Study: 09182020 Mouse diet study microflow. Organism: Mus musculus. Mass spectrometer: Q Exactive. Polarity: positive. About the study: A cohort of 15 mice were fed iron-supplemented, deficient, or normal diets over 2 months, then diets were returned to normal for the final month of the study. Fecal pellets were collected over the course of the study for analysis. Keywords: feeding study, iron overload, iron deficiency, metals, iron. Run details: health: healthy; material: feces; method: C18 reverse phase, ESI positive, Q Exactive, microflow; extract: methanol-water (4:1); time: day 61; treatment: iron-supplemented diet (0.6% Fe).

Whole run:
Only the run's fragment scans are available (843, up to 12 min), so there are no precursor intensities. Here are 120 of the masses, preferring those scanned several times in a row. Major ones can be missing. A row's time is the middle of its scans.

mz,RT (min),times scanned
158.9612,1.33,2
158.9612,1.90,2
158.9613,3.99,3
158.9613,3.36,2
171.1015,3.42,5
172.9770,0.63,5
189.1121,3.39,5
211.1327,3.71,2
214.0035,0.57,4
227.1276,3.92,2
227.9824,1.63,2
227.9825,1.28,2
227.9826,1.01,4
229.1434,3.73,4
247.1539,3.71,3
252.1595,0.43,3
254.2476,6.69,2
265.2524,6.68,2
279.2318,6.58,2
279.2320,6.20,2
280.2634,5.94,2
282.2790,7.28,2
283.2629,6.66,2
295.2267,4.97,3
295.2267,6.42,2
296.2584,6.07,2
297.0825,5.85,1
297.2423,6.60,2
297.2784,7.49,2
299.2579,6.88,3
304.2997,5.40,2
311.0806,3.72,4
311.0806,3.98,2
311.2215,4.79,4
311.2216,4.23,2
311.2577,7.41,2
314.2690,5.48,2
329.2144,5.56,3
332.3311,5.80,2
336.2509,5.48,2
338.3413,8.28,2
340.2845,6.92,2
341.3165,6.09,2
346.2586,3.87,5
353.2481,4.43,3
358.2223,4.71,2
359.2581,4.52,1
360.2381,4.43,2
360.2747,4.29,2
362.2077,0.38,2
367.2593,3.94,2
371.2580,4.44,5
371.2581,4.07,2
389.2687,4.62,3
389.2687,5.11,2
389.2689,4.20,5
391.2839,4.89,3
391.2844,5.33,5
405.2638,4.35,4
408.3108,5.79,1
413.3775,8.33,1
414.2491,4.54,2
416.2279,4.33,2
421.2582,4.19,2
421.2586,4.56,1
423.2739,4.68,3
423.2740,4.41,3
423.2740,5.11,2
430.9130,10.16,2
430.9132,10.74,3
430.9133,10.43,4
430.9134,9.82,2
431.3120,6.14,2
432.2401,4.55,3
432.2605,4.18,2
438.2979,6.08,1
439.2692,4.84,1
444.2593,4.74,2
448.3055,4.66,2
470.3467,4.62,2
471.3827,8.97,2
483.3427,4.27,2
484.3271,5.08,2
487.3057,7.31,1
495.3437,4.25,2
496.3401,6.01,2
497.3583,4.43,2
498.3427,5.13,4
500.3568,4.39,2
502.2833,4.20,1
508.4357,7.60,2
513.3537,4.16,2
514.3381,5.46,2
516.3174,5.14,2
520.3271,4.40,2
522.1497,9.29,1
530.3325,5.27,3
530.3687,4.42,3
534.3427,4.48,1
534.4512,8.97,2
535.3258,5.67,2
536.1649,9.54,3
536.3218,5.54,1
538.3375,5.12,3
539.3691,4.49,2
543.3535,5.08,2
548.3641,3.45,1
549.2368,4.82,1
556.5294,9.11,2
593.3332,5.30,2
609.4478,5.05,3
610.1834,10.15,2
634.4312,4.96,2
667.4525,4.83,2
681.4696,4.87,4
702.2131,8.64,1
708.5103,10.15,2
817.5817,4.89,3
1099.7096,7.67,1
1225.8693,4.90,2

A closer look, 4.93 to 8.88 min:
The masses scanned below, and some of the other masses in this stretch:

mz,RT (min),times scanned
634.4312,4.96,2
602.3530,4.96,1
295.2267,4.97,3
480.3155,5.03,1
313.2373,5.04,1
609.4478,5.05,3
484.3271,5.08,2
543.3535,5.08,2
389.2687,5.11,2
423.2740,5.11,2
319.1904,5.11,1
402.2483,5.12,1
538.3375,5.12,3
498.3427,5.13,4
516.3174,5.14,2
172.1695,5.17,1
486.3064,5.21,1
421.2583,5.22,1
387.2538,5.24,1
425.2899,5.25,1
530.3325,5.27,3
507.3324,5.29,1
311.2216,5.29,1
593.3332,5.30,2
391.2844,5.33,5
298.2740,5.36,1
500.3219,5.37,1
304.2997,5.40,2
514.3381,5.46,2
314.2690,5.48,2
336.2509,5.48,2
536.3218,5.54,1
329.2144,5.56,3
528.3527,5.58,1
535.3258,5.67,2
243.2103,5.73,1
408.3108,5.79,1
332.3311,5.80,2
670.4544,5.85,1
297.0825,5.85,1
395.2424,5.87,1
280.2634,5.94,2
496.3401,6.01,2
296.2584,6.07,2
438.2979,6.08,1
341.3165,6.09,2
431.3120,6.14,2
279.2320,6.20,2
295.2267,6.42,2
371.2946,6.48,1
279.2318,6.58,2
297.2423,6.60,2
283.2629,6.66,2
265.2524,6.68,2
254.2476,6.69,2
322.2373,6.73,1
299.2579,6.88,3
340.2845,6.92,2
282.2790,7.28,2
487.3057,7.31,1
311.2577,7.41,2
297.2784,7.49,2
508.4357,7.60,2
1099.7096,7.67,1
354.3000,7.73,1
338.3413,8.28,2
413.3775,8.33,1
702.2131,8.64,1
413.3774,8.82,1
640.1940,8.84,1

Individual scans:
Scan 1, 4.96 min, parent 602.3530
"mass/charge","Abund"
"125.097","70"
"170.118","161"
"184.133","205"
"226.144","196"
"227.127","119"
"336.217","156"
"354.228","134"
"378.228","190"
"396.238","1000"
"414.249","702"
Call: Best ion formula, uncertain: C30H52NO11+. Confidence 0.65.
Peak formulas, by exact mass: 414.249 C21H36NO7+ | 396.238 C21H34NO6+ | 378.228 C21H32NO5+ | 354.228 C19H32NO5+ | 336.217 C19H30NO4+ | 226.144 C12H20NO3+ | 184.133 C10H18NO2+ | 170.118 C9H16NO2+ | 125.097 C8H13O+

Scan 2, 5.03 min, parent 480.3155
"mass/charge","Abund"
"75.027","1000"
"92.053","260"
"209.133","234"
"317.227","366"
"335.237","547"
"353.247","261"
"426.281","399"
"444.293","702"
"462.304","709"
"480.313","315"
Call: Ion C27H46NO4S+, likely [M+H]+ of C27H45NO4S; structure open. Confidence 0.93.
Peak formulas, by exact mass: 480.313 precursor | 462.304 C27H44NO3S+ (H2O lost) | 444.293 C27H42NO2S+ (2 H2O lost) | 426.281 C24H42O4S+• | 353.247 C24H33O2+ | 335.237 C24H31O+ | 317.227 C24H29+ | 209.133 C16H17+ | 92.053 C3H10NS+ | 75.027 C3H7S+
Chance of each structure for C27H45NO4S [M+H]+: CSCCNC(=O)CCC(C)C1CCC2C3C(O)CC4CC(O)CCC4(C)C3CC(=O)C12C (in silico) (0.14) | none of these (0.86)

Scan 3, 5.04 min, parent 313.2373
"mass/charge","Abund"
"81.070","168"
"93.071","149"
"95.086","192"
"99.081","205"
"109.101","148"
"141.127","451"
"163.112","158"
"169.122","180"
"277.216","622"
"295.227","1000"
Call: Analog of FA 18:2;O; mass difference +15.9949, +O. 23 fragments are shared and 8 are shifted. Likely C18H32O4, observed as [M+H]+. The link is tentative.
Peak formulas, by exact mass: 295.227 C18H31O3+ (H2O lost) | 277.216 C18H29O2+ (2 H2O lost) | 169.122 C10H17O2+ | 163.112 C11H15O+ | 109.101 C8H13+ | 99.081 C6H11O+ | 95.086 C7H11+ | 93.071 C7H9+ | 81.070 C6H9+

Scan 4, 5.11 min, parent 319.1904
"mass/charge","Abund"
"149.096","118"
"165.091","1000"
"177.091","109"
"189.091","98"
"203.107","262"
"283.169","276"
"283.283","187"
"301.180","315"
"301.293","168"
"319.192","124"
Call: Composition C19H27O4+; not identified further. Confidence 1.00.
Peak formulas, by exact mass: 319.192 precursor | 301.180 C19H25O3+ (H2O lost) | 283.169 C19H23O2+ (2 H2O lost) | 203.107 C13H15O2+ | 189.091 C12H13O2+ | 177.091 C11H13O2+ | 165.091 C10H13O2+ | 149.096 C10H13O+

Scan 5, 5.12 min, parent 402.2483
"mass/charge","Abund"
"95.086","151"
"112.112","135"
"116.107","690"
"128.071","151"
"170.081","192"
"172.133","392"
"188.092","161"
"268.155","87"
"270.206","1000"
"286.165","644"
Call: Best ion formula, uncertain: C20H36NO7+. Confidence 0.65.
Peak formulas, by exact mass: 286.165 C14H24NO5+ | 270.206 C15H28NO3+ | 268.155 C14H22NO4+ | 188.092 C8H14NO4+ | 172.133 C9H18NO2+ | 170.081 C8H12NO3+ | 128.071 C6H10NO2+ | 116.107 C6H14NO+ | 112.112 C7H14N+ | 95.086 C7H11+

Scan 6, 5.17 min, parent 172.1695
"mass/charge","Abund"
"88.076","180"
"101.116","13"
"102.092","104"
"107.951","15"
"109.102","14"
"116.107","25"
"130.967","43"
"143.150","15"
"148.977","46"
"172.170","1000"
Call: Ion C10H22NO+, likely [M+H]+ of C10H21NO; structure open. Confidence 0.99.
Peak formulas, by exact mass: 172.170 precursor | 116.107 C6H14NO+ (C4H8 lost) | 109.102 C8H13+ | 102.092 C5H12NO+ (C5H10 lost) | 88.076 C4H10NO+ (C6H12 lost)
Chance of each structure for C10H21NO [M+H]+: Decanamide, CCCCCCCCCC(N)=O (0.12) | N,N-Dimethyloctanamide, CCCCCCCC(=O)N(C)C (0.07) | none of these (0.81)

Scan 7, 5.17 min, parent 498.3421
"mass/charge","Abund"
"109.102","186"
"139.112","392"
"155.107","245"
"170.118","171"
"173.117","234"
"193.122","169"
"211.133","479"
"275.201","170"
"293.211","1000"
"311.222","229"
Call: Composition C27H48NO7+; not identified further. Confidence 0.91.
Peak formulas, by exact mass: 311.222 C18H31O4+ | 293.211 C18H29O3+ | 275.201 C18H27O2+ | 211.133 C12H19O3+ | 193.122 C12H17O2+ | 173.117 C9H17O3+ | 170.118 C9H16NO2+ | 155.107 C9H15O2+ | 139.112 C9H15O+ | 109.102 C8H13+

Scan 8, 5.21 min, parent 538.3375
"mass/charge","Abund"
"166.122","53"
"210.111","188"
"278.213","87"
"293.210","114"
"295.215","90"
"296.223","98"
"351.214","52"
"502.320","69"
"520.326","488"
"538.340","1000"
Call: Best ion formula, uncertain: C29H48NO8+. A better scan would help confirm this.

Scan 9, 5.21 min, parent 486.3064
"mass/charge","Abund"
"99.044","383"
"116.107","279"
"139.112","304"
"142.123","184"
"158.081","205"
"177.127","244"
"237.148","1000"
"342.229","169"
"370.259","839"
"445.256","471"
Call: Small ions: 158.081 C7H12NO3+, 142.123 C8H16NO+, 139.112 C9H15O+, 116.107 C6H14NO+, 99.044 C5H7O2+. No confident formula. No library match.

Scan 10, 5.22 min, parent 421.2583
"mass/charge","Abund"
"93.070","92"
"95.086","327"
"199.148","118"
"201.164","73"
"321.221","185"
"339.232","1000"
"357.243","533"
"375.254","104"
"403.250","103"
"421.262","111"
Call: Ion C24H37O6+, likely [M+H]+ of C24H36O6; structure open. Confidence 0.89. Class: Steroids and steroid derivatives.
Peak formulas, by exact mass: 421.262 precursor | 403.250 C24H35O5+ (H2O lost) | 375.254 C23H35O4+ (CH2O2 lost) | 357.243 C23H33O3+ (CH2O2 + H2O lost) | 339.232 C23H31O2+ | 321.221 C23H29O+ | 201.164 C15H21+ | 199.148 C15H19+ | 95.086 C7H11+ | 93.070 C7H9+

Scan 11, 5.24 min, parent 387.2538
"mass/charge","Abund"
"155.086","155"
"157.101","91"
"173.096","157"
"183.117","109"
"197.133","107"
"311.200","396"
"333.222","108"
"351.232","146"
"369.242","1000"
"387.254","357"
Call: Composition C24H35O4+; not identified further. Confidence 1.00.
Peak formulas, by exact mass: 387.254 precursor | 369.242 C24H33O3+ (H2O lost) | 351.232 C24H31O2+ (2 H2O lost) | 333.222 C24H29O+ (3 H2O lost) | 197.133 C15H17+ | 183.117 C14H15+ | 173.096 C12H13O+ | 157.101 C12H13+ | 155.086 C12H11+
Chance of each structure: 12alpha-hydroxy-3-oxochola-4,6-dien-24-oate, CC(CCC(=O)O)C1CCC2C3C=CC4=CC(=O)CCC4(C)C3CC(O)C12C as [M+H]+ (0.30) | 7alpha,12alpha-dihydroxy-3-oxochol-4-en-24-oate, CC(CCC(=O)O)C1CCC2C3C(O)CC4=CC(=O)CCC4(C)C3CC(O)C12C as [M+H-H2O]+ (0.05) | none of these (0.65)

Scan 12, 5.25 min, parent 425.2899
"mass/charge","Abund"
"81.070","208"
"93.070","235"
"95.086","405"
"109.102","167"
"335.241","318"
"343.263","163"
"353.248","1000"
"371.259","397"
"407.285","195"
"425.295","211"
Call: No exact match. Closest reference: a known compound, CC(CCC(=O)O)C1CCC2C3C(=O)C(O)C4CC(O)CCC4(C)C3CCC12C ([M+H]+ 407.2792), shifted by +18.0106 (+H2O). 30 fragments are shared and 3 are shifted. Ion formula C24H41O6+. Likely change: water added: a hydrated form, or a less dehydrated ion of the same compound. The scaffold is a hypothesis.
Peak formulas, by exact mass: 425.295 precursor | 371.259 C24H35O3+ (3 H2O lost) | 353.248 C24H33O2+ | 109.102 C8H13+ | 95.086 C7H11+ | 93.070 C7H9+ | 81.070 C6H9+

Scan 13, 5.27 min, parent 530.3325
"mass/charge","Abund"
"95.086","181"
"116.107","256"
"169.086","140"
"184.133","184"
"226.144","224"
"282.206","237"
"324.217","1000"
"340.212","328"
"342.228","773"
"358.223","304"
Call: Best ion formula, uncertain: C27H48NO9+. Confidence 0.56.
Peak formulas, by exact mass: 358.223 C18H32NO6+ | 342.228 C18H32NO5+ | 340.212 C18H30NO5+ | 324.217 C18H30NO4+ | 282.206 C16H28NO3+ | 226.144 C12H20NO3+ | 184.133 C10H18NO2+ | 169.086 C9H13O3+ | 116.107 C6H14NO+ | 95.086 C7H11+

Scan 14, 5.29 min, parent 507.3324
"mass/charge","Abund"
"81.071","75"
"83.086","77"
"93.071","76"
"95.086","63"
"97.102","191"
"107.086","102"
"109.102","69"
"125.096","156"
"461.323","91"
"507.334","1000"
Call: Tentative formulas, best first: C29H47O7+, score 0.65. The first would be C29H46O7 as [M+H]+. Assuming C29H47O7+: assigned product ions: 125.096 C8H13O+, 109.102 C8H13+, 107.086 C8H11+, 97.102 C7H13+, 95.086 C7H11+, 93.071 C7H9+, 83.086 C6H11+, 81.071 C6H9+. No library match.

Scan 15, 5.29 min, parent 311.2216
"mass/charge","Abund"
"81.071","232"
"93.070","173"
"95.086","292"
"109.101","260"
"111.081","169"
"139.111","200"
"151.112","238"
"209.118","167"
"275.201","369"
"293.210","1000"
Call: Composition C18H31O4+; not identified further. Confidence 1.00.
Peak formulas, by exact mass: 275.201 C18H27O2+ (2 H2O lost) | 209.118 C12H17O3+ | 151.112 C10H15O+ | 139.111 C9H15O+ | 111.081 C7H11O+ | 109.101 C8H13+ | 95.086 C7H11+ | 93.070 C7H9+ | 81.071 C6H9+

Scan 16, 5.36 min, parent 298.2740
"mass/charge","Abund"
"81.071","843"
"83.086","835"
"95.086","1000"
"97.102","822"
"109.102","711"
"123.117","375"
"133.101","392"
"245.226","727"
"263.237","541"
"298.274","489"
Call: Composition C18H36NO2+; not identified further. Confidence 1.00.
Peak formulas, by exact mass: 298.274 precursor | 245.226 C18H29+ (2 H2O + NH3 lost) | 133.101 C10H13+ | 123.117 C9H15+ | 109.102 C8H13+ | 97.102 C7H13+ | 95.086 C7H11+ | 83.086 C6H11+ | 81.071 C6H9+

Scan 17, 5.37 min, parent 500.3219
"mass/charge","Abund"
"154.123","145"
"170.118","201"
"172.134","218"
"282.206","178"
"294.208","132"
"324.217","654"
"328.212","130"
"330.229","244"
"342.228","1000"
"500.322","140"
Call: Tentative formulas, best first: C26H46NO8+, score 0.71. Assuming C26H46NO8+: assigned product ions: 342.228 C18H32NO5+, 330.229 C17H32NO5+, 328.212 C17H30NO5+, 324.217 C18H30NO4+, 172.134 C9H18NO2+, 170.118 C9H16NO2+, 154.123 C9H16NO+. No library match.

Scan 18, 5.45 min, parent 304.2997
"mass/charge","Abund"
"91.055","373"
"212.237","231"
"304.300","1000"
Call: Composition C21H38N+; not identified further. Confidence 1.00.
Peak formulas, by exact mass: 304.300 precursor | 212.237 C14H30N+ (C7H8 lost) | 91.055 C7H7+

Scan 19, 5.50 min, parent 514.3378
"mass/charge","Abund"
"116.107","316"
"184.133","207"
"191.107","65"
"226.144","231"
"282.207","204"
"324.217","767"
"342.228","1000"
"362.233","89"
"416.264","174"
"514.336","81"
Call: C27H48NO8+ fits the precursor's mass; [M+H]+ of C27H47NO8. Structure not assigned.
Peak formulas, by exact mass: 514.336 precursor | 416.264 C21H38NO7+ (C6H10O lost) | 342.228 C18H32NO5+ | 324.217 C18H30NO4+ | 282.207 C16H28NO3+ | 226.144 C12H20NO3+ | 191.107 C12H15O2+ | 184.133 C10H18NO2+ | 116.107 C6H14NO+

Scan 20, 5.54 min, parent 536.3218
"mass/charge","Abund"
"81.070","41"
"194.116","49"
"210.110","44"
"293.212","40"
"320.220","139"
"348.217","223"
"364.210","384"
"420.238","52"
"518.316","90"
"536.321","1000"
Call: Elutes with scan 19, and the two masses fit one molecule, C27H47NO8, as [M+H]+ there and [M+Na]+ here. Without that clue: Small ions: 81.070 C6H9+. No confident formula. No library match.

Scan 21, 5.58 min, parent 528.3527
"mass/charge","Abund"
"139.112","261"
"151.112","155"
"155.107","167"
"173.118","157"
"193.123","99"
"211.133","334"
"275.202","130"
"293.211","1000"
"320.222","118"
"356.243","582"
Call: Ion C28H50NO8+; neutral C28H49NO8, RDBE 5; structure open.
Peak formulas, by exact mass: 356.243 C19H34NO5+ | 320.222 C19H30NO3+ | 293.211 C18H29O3+ | 275.202 C18H27O2+ | 211.133 C12H19O3+ | 193.123 C12H17O2+ | 173.118 C9H17O3+ | 155.107 C9H15O2+ | 151.112 C10H15O+ | 139.112 C9H15O+

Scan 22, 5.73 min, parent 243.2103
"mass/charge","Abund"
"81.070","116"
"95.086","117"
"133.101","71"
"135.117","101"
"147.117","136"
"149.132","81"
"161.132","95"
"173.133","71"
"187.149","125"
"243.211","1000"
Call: Composition C18H27+; not identified further. Confidence 1.00.
Peak formulas, by exact mass: 243.211 precursor | 187.149 C14H19+ (C4H8 lost) | 173.133 C13H17+ (C5H10 lost) | 161.132 C12H17+ (C6H10 lost) | 149.132 C11H17+ (C7H10 lost) | 147.117 C11H15+ (C7H12 lost) | 135.117 C10H15+ | 133.101 C10H13+ | 95.086 C7H11+ | 81.070 C6H9+

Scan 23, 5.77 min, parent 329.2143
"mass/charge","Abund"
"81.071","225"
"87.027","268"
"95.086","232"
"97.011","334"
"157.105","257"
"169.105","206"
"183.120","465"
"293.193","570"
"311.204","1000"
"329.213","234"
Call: Composition C18H33O3S+; not identified further. Confidence 0.91.
Peak formulas, by exact mass: 329.213 precursor | 311.204 C18H31O2S+ (H2O lost) | 183.120 C11H19S+ | 169.105 C10H17S+ | 157.105 C9H17S+ | 97.011 C5H5S+ | 95.086 C7H11+ | 87.027 C4H7S+ | 81.071 C6H9+

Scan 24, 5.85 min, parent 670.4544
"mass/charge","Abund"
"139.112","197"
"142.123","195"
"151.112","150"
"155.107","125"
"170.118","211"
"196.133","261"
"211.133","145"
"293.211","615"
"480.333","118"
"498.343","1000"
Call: Small ions: 170.118 C9H16NO2+, 155.107 C9H15O2+, 151.112 C10H15O+, 142.123 C8H16NO+, 139.112 C9H15O+. Tentative formulas, best first: C36H64NO10+, score 0.40. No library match.

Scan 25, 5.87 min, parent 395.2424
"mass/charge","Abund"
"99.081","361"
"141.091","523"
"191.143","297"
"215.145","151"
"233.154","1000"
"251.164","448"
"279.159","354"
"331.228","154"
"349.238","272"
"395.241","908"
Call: Mass differences fit CH2O2 to 349.238, CH2O2 + H2O to 331.228. Small ions: 99.081 C6H11O+. No confident formula. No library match.

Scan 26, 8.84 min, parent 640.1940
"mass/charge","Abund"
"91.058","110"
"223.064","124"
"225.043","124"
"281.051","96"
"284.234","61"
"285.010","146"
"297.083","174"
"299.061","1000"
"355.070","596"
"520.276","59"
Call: Reads as siloxane background ion. Confidence 0.95.

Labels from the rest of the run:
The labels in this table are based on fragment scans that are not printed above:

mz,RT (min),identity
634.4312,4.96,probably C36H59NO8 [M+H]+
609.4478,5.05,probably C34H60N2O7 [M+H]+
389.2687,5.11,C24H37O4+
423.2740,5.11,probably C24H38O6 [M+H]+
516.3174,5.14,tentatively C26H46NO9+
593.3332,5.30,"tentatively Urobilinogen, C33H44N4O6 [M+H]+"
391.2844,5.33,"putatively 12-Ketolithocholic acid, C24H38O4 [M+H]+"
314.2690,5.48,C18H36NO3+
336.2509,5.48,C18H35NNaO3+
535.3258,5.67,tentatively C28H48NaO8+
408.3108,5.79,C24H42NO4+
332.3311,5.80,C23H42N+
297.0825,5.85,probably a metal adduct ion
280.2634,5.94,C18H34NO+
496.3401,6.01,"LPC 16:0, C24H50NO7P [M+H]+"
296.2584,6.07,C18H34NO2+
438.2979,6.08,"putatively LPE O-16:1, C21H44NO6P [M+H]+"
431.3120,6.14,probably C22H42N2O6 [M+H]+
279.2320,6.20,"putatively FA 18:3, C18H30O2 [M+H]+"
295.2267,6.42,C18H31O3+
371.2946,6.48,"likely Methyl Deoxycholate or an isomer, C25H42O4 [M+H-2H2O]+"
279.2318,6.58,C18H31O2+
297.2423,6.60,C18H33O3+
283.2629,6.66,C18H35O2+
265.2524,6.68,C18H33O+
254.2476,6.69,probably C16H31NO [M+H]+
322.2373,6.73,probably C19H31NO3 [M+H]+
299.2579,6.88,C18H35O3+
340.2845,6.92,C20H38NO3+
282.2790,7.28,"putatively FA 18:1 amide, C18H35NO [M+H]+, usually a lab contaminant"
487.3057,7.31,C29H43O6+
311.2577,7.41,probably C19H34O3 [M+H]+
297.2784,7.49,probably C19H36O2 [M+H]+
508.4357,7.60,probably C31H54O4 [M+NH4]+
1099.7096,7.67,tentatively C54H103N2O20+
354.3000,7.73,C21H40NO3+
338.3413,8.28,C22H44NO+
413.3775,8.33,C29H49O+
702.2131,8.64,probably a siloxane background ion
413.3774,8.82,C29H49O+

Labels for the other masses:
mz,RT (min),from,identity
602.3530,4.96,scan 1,tentatively C30H52NO11+
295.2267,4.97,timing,probably [M+H-H2O]+ of the molecule that gives 313.2373 (C18H32O4)
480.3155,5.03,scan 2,probably C27H45NO4S [M+H]+
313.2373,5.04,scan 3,probably C18H32O4 [M+H]+
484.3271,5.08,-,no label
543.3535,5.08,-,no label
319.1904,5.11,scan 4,C19H27O4+
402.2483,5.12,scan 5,tentatively C20H36NO7+
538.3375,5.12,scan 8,tentatively C29H48NO8+
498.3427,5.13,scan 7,C27H48NO7+
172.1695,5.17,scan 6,probably C10H21NO [M+H]+
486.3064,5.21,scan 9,no label
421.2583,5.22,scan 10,probably C24H36O6 [M+H]+
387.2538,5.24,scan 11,C24H35O4+
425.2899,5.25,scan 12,C24H41O6+
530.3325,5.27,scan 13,tentatively C27H48NO9+
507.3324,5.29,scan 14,no label
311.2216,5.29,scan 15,C18H31O4+
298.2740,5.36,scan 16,C18H36NO2+
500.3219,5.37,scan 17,no label
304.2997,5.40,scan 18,C21H38N+
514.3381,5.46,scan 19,probably C27H47NO8 [M+H]+
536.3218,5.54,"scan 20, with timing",probably [M+Na]+ of the molecule that gives 514.3381 (C27H47NO8)
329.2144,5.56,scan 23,C18H33O3S+
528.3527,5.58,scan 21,C28H50NO8+
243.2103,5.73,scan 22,C18H27+
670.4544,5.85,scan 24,no label
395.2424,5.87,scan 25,no label
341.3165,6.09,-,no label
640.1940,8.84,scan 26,probably a siloxane background ion

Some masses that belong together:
- At 5.04 min, 2 masses probably come from one molecule, C18H32O4: 313.2373 [M+H]+ and 295.2267 [M+H-H2O]+.
- At 5.46 min, 2 masses probably come from one molecule, C27H47NO8: 514.3381 [M+H]+ and 536.3218 [M+Na]+.